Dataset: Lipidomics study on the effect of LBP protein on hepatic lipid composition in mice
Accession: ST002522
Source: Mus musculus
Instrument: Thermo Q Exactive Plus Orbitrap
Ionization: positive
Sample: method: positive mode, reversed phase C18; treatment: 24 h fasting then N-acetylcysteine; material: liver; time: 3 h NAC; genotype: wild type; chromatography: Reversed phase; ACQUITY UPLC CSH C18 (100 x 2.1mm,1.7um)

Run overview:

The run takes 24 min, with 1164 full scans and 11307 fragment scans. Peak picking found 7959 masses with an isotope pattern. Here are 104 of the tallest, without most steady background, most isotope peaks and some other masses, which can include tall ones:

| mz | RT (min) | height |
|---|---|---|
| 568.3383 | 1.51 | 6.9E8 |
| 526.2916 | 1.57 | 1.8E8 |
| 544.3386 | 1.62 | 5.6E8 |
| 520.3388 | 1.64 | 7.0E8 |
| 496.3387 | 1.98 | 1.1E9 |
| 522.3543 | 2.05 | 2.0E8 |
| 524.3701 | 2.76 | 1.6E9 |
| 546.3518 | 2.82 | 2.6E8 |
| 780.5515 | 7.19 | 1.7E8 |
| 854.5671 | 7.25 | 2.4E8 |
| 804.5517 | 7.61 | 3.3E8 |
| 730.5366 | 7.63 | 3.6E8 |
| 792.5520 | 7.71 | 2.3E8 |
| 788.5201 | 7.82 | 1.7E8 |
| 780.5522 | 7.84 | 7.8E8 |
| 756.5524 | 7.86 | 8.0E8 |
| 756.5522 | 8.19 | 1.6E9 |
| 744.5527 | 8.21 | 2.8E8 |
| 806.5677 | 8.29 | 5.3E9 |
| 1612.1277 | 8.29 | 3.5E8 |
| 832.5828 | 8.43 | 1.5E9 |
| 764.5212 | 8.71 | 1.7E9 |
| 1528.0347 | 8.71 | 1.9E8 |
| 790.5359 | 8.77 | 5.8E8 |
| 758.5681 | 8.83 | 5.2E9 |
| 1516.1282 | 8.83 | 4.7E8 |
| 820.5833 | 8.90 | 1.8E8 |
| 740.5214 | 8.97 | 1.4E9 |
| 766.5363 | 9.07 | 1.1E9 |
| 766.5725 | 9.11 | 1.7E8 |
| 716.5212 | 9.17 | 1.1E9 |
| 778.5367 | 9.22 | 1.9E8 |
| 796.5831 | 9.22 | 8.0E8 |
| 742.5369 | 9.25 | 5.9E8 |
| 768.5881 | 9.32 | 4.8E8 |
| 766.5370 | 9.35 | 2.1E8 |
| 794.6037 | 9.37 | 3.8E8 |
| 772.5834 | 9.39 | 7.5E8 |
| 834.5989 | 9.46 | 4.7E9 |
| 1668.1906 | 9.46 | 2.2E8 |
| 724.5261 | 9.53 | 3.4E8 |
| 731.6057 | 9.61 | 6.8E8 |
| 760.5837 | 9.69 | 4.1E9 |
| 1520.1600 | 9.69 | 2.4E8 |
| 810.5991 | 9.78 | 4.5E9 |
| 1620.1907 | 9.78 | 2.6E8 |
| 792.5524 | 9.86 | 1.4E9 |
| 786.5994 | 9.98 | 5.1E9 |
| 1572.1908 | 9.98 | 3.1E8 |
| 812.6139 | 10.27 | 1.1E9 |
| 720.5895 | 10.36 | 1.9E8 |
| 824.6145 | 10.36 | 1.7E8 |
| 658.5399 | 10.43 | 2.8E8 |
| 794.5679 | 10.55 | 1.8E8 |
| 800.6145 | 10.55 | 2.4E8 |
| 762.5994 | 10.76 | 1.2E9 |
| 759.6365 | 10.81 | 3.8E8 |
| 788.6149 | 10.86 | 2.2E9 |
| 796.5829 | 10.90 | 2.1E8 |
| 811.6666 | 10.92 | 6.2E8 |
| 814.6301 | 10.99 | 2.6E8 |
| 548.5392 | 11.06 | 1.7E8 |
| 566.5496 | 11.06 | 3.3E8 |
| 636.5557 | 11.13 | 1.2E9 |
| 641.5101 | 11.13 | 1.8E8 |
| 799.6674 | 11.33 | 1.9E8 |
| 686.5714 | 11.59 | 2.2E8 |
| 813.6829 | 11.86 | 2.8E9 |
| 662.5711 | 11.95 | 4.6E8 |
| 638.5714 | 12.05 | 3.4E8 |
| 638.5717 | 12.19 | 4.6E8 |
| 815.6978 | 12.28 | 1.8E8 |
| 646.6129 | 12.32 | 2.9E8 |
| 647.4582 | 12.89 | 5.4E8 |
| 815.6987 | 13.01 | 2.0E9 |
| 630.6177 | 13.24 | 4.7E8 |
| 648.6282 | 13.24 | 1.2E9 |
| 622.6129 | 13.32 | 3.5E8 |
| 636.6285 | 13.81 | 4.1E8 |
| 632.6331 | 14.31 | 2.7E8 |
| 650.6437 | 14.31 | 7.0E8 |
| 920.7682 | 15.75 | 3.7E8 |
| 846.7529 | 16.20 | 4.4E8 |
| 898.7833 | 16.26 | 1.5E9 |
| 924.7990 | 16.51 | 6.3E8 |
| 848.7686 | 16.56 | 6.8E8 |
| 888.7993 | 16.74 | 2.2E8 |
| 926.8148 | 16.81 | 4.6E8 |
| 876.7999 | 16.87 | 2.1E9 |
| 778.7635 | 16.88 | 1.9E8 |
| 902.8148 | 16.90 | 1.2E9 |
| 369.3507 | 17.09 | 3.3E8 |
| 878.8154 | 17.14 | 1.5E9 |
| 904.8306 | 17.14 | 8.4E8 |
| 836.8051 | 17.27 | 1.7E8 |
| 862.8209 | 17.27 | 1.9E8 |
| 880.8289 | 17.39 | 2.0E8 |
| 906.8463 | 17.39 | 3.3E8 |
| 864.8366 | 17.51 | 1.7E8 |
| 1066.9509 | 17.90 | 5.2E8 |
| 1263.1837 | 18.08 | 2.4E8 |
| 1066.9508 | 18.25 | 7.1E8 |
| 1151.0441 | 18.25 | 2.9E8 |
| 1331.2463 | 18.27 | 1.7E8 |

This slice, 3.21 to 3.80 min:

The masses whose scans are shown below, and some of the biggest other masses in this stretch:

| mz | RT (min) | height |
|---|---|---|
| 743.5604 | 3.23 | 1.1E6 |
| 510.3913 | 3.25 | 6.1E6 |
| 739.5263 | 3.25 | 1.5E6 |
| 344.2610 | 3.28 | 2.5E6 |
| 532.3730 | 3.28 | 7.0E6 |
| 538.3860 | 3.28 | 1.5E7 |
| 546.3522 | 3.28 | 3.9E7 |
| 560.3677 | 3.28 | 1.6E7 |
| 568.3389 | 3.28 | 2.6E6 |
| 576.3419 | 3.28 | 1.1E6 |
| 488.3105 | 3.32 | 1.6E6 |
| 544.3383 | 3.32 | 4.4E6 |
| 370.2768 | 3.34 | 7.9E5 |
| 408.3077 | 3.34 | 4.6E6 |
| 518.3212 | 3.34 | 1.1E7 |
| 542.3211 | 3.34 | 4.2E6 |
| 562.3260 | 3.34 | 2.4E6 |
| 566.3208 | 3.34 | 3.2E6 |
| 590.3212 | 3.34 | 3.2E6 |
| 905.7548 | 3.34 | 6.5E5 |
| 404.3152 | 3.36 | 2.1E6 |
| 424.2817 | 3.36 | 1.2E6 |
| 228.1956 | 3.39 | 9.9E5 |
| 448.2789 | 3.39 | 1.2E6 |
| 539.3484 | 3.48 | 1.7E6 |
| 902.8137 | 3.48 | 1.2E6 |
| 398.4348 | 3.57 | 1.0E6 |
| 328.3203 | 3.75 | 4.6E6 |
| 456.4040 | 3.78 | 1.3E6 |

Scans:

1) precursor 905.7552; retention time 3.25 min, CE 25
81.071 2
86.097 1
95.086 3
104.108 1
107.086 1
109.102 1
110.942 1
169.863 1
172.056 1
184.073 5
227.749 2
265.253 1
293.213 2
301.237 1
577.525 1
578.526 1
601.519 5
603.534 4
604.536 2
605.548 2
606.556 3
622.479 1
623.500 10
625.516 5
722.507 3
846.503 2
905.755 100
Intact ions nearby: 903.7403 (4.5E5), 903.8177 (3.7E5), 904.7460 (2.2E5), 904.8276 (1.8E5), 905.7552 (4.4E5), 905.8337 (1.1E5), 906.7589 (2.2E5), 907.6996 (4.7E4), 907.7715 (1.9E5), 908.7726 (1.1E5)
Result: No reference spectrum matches. No confident formula. Low-mass fragments fit 109.102 C8H13+, 107.086 C8H11+, 104.108 C5H14NO+, 95.086 C7H11+, 86.097 C5H12N+, 81.071 C6H9+.

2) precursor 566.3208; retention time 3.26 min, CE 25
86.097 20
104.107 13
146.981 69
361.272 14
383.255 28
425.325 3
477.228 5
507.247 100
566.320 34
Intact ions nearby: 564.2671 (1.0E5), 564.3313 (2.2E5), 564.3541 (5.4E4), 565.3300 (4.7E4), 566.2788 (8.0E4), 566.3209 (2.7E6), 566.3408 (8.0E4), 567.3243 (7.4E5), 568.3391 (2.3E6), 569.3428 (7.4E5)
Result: Likely the lipid LPC 20:4 (C28H50NO7P, [M+Na]+). Confidence 0.85.
Peaks:
- 566.320: C28H50NNaO7P+ (precursor)
- 507.247: C25H41NaO7P+ (loss of C3H9N)
- 383.255: C23H36NaO3+
- 361.272: C21H38NaO3+
- 146.981: C2H5NaO4P+
- 104.107: C5H14NO+
- 86.097: C5H12N+

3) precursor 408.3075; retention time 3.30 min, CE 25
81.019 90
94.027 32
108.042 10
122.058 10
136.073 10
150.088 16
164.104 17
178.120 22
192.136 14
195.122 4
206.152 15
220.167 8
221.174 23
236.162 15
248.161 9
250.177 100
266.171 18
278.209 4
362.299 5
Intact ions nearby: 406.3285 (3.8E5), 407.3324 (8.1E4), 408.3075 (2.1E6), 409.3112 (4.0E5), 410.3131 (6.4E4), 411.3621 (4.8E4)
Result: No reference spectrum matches. Candidate ion formulas, none certain: C22H43NNaO4+, score 0.40.

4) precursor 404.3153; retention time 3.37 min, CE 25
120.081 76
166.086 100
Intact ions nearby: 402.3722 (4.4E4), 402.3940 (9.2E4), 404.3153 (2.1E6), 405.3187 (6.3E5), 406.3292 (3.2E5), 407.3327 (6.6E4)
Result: C25H41NO3, seen as [M+H]+. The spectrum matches Phe-C16:0, CCCCCCCCCCCCCCCC(=O)NC(Cc1ccccc1)C(=O)O (MSI level 2). The isomer FA 16:0 amide of phenylalanine fits about as well.
Peaks:
- 166.086: C9H12NO2+
- 120.081: C8H10N+

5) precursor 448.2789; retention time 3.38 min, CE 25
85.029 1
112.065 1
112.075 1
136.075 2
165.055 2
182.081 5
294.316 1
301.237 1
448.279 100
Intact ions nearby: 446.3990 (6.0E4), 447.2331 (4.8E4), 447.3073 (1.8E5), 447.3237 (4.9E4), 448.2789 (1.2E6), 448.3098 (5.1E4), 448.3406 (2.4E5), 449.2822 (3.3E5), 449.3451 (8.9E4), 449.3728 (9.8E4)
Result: Appears at about the same time as scan 4, and the two masses fit one molecule, C25H41NO3, as [M+H]+ there and [M+2Na-H]+ here. From this scan alone: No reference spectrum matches. No confident formula. Low-mass fragments fit 85.029 C4H5O2+.

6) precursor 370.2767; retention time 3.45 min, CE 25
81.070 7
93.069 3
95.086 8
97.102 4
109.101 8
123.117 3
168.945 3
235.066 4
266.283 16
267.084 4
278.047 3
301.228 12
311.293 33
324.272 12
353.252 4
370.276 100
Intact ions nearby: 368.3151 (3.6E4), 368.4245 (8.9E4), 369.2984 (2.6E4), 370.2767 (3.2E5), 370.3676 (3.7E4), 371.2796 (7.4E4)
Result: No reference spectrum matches. No confident formula. Neutral losses: NH3 to 353.252, CH2O2 to 324.272. Low-mass fragments fit 123.117 C9H15+, 109.101 C8H13+, 97.102 C7H13+, 95.086 C7H11+, 93.069 C7H9+, 81.070 C6H9+.

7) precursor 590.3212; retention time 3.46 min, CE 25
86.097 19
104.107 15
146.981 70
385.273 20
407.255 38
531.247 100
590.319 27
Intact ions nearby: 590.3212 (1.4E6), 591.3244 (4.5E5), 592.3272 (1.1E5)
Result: Likely the lipid LPC 22:6 (C30H50NO7P, [M+Na]+). Confidence 0.72.
Peaks:
- 590.319: C30H50NNaO7P+ (precursor)
- 531.247: C27H41NaO7P+ (loss of C3H9N)
- 146.981: C2H5NaO4P+
- 104.107: C5H14NO+
- 86.097: C5H12N+

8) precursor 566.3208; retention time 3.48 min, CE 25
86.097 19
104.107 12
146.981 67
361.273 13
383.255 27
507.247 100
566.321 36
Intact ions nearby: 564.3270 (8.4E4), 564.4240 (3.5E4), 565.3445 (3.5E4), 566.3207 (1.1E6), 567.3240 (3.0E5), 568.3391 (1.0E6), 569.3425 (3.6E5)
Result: C28H50NNaO7P+; most likely C28H50NO7P as [M+Na]+. No structure assigned. Confidence 0.93.
Peaks:
- 566.321: C28H50NNaO7P+ (precursor)
- 507.247: C25H41NaO7P+ (loss of C3H9N)
- 361.273: C21H38NaO3+
- 146.981: C2H5NaO4P+
- 104.107: C5H14NO+
- 86.097: C5H12N+

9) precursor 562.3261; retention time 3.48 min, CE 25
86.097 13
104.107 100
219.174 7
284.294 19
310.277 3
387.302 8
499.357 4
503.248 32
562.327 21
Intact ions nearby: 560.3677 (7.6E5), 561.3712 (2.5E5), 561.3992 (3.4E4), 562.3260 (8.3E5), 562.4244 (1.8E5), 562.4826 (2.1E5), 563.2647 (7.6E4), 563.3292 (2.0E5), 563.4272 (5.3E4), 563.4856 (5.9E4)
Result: Tentatively the lipid LPC 18:0 (C26H54NO7P, [M+K]+). Confidence 0.54.
Peaks:
- 562.327: C26H54KNO7P+ (precursor)
- 284.294: C18H38NO+
- 104.107: C5H14NO+
- 86.097: C5H12N+

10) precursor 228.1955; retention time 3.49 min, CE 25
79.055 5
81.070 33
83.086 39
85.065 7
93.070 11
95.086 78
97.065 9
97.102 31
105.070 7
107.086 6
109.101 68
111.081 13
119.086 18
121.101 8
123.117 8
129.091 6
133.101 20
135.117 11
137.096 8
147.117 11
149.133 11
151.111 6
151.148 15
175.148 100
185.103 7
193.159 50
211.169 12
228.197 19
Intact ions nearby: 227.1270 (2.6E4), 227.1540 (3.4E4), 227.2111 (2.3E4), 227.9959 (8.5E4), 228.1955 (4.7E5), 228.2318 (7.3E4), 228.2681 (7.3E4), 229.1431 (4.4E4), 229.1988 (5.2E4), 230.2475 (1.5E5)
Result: Composition C13H26NO2+; not identified further. Confidence 1.00. Class: Fatty Acyls.
Peaks:
- 228.197: C13H26NO2+ (precursor)
- 211.169: C13H23O2+ (loss of NH3)
- 193.159: C13H21O+ (loss of H2O + NH3)
- 175.148: C13H19+ (loss of 2 H2O + NH3)
- 151.148: C11H19+ (loss of C2H7NO2)
- 151.111: C10H15O+
- 149.133: C11H17+
- 147.117: C11H15+
- 135.117: C10H15+
- 133.101: C10H13+
- 129.091: C7H13O2+ (loss of C6H13N)
- 123.117: C9H15+
- 121.101: C9H13+
- 119.086: C9H11+
- 111.081: C7H11O+
- 109.101: C8H13+
- 107.086: C8H11+
- 105.070: C8H9+
- 97.102: C7H13+
- 97.065: C6H9O+
- 95.086: C7H11+
- 93.070: C7H9+
- 85.065: C5H9O+
- 83.086: C6H11+
- 81.070: C6H9+
- 79.055: C6H7+

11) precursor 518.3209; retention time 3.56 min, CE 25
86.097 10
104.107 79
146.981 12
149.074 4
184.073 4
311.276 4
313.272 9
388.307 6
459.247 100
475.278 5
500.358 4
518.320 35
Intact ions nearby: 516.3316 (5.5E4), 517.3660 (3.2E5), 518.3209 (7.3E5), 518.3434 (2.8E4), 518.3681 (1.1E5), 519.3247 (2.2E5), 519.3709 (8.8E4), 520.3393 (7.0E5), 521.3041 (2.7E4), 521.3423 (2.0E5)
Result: LPC 16:0, C24H50NO7P, [M+Na]+ (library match).
Peaks:
- 518.320: C24H50NNaO7P+ (precursor)
- 459.247: C21H41NaO7P+ (loss of C3H9N)
- 146.981: C2H5NaO4P+
- 104.107: C5H14NO+
- 86.097: C5H12N+

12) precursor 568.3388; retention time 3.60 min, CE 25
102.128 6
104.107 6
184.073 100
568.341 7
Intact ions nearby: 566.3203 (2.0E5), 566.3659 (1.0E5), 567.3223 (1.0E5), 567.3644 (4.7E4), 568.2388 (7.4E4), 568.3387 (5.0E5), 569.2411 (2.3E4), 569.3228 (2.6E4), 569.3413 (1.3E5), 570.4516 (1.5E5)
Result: Appears at about the same time as scan 7, and the two masses fit one molecule, C30H50NO7P, as [M+Na]+ there and [M+H]+ here. Lipid: LPC 22:6 (C30H50NO7P, [M+H]+).
Peaks:
- 568.341: C30H51NO7P+ (precursor)
- 184.073: C5H15NO4P+
- 104.107: C5H14NO+
- 102.128: C6H16N+

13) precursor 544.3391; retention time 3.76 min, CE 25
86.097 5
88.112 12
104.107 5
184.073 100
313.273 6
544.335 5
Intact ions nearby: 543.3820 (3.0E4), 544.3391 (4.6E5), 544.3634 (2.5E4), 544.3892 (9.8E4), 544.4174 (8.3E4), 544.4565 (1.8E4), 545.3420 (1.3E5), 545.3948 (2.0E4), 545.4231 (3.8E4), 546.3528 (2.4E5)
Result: This mass peaks at the same time as that of scan 2, and the two masses fit one molecule, C28H50NO7P, as [M+Na]+ there and [M+H]+ here. Level 3: LPC 20:4 | C28H50NO7P | [M+H]+.
Peaks:
- 544.335: C28H51NO7P+ (precursor)
- 313.273: C19H37O3+
- 184.073: C5H15NO4P+
- 104.107: C5H14NO+
- 88.112: C5H14N+
- 86.097: C5H12N+

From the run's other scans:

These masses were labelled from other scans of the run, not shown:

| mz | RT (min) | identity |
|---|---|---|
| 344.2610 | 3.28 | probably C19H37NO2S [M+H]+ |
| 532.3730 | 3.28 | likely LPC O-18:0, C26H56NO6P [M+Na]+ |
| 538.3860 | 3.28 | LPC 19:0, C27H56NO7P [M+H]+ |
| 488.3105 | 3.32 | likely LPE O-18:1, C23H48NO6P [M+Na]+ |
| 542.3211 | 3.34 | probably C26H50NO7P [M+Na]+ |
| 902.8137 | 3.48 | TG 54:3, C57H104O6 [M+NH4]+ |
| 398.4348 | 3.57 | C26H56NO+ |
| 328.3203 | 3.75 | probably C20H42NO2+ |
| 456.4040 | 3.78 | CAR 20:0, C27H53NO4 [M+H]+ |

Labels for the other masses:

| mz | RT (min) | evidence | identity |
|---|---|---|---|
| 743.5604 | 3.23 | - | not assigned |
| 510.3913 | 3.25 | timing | probably [M+H]+ of the molecule that gives 532.3730 (likely LPC O-18:0) |
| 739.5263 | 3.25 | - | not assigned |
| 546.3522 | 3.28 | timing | probably [M+Na]+ of the molecule that gives 562.3260 (tentatively LPC 18:0) |
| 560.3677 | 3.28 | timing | probably [M+Na]+ of the molecule that gives 538.3860 (LPC 19:0) |
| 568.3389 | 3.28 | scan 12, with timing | probably [M+H]+ of the molecule that gives 590.3212 (likely LPC 22:6) |
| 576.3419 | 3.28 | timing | probably [M+K]+ of the molecule that gives 538.3860 (LPC 19:0) |
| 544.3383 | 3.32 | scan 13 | LPC 20:4, C28H50NO7P [M+H]+ |
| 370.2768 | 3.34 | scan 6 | not assigned |
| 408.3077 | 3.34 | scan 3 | not assigned |
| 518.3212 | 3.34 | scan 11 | putatively LPC 16:0, C24H50NO7P [M+Na]+ |
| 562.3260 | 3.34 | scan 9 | tentatively LPC 18:0, C26H54NO7P [M+K]+ |
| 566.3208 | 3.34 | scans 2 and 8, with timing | probably [M+Na]+ of the molecule that gives 544.3383 (LPC 20:4) |
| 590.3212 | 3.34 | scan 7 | likely LPC 22:6, C30H50NO7P [M+Na]+ |
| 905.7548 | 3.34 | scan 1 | not assigned |
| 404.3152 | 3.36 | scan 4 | putatively Phe-C16:0 or an isomer, C25H41NO3 [M+H]+ |
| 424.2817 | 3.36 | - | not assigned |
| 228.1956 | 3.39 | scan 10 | C13H26NO2+ |
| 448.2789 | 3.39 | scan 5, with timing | probably [M+2Na-H]+ of the molecule that gives 404.3152 (putatively Phe-C16:0 or an isomer) |
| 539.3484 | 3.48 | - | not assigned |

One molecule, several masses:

- At 3.28 min, 3 masses probably come from one molecule, LPC 19:0 (C27H56NO7P): 538.3860 [M+H]+, 560.3677 [M+Na]+ and 576.3419 [M+K]+.
- At 3.28 min, 2 masses probably come from one molecule, likely LPC O-18:0 (C26H56NO6P): 532.3730 [M+Na]+ and 510.3913 [M+H]+.
- At 3.32 min, 2 masses probably come from one molecule, LPC 20:4 (C28H50NO7P): 544.3383 [M+H]+ and 566.3208 [M+Na]+.
- At 3.34 min, 2 masses probably come from one molecule, likely LPC 22:6 (C30H50NO7P): 590.3212 [M+Na]+ and 568.3389 [M+H]+.
- At 3.34 min, 2 masses probably come from one molecule, tentatively LPC 18:0 (C26H54NO7P): 562.3260 [M+K]+ and 546.3522 [M+Na]+.
- At 3.36 min, 2 masses probably come from one molecule, putatively Phe-C16:0 or an isomer (C25H41NO3): 404.3152 [M+H]+ and 448.2789 [M+2Na-H]+.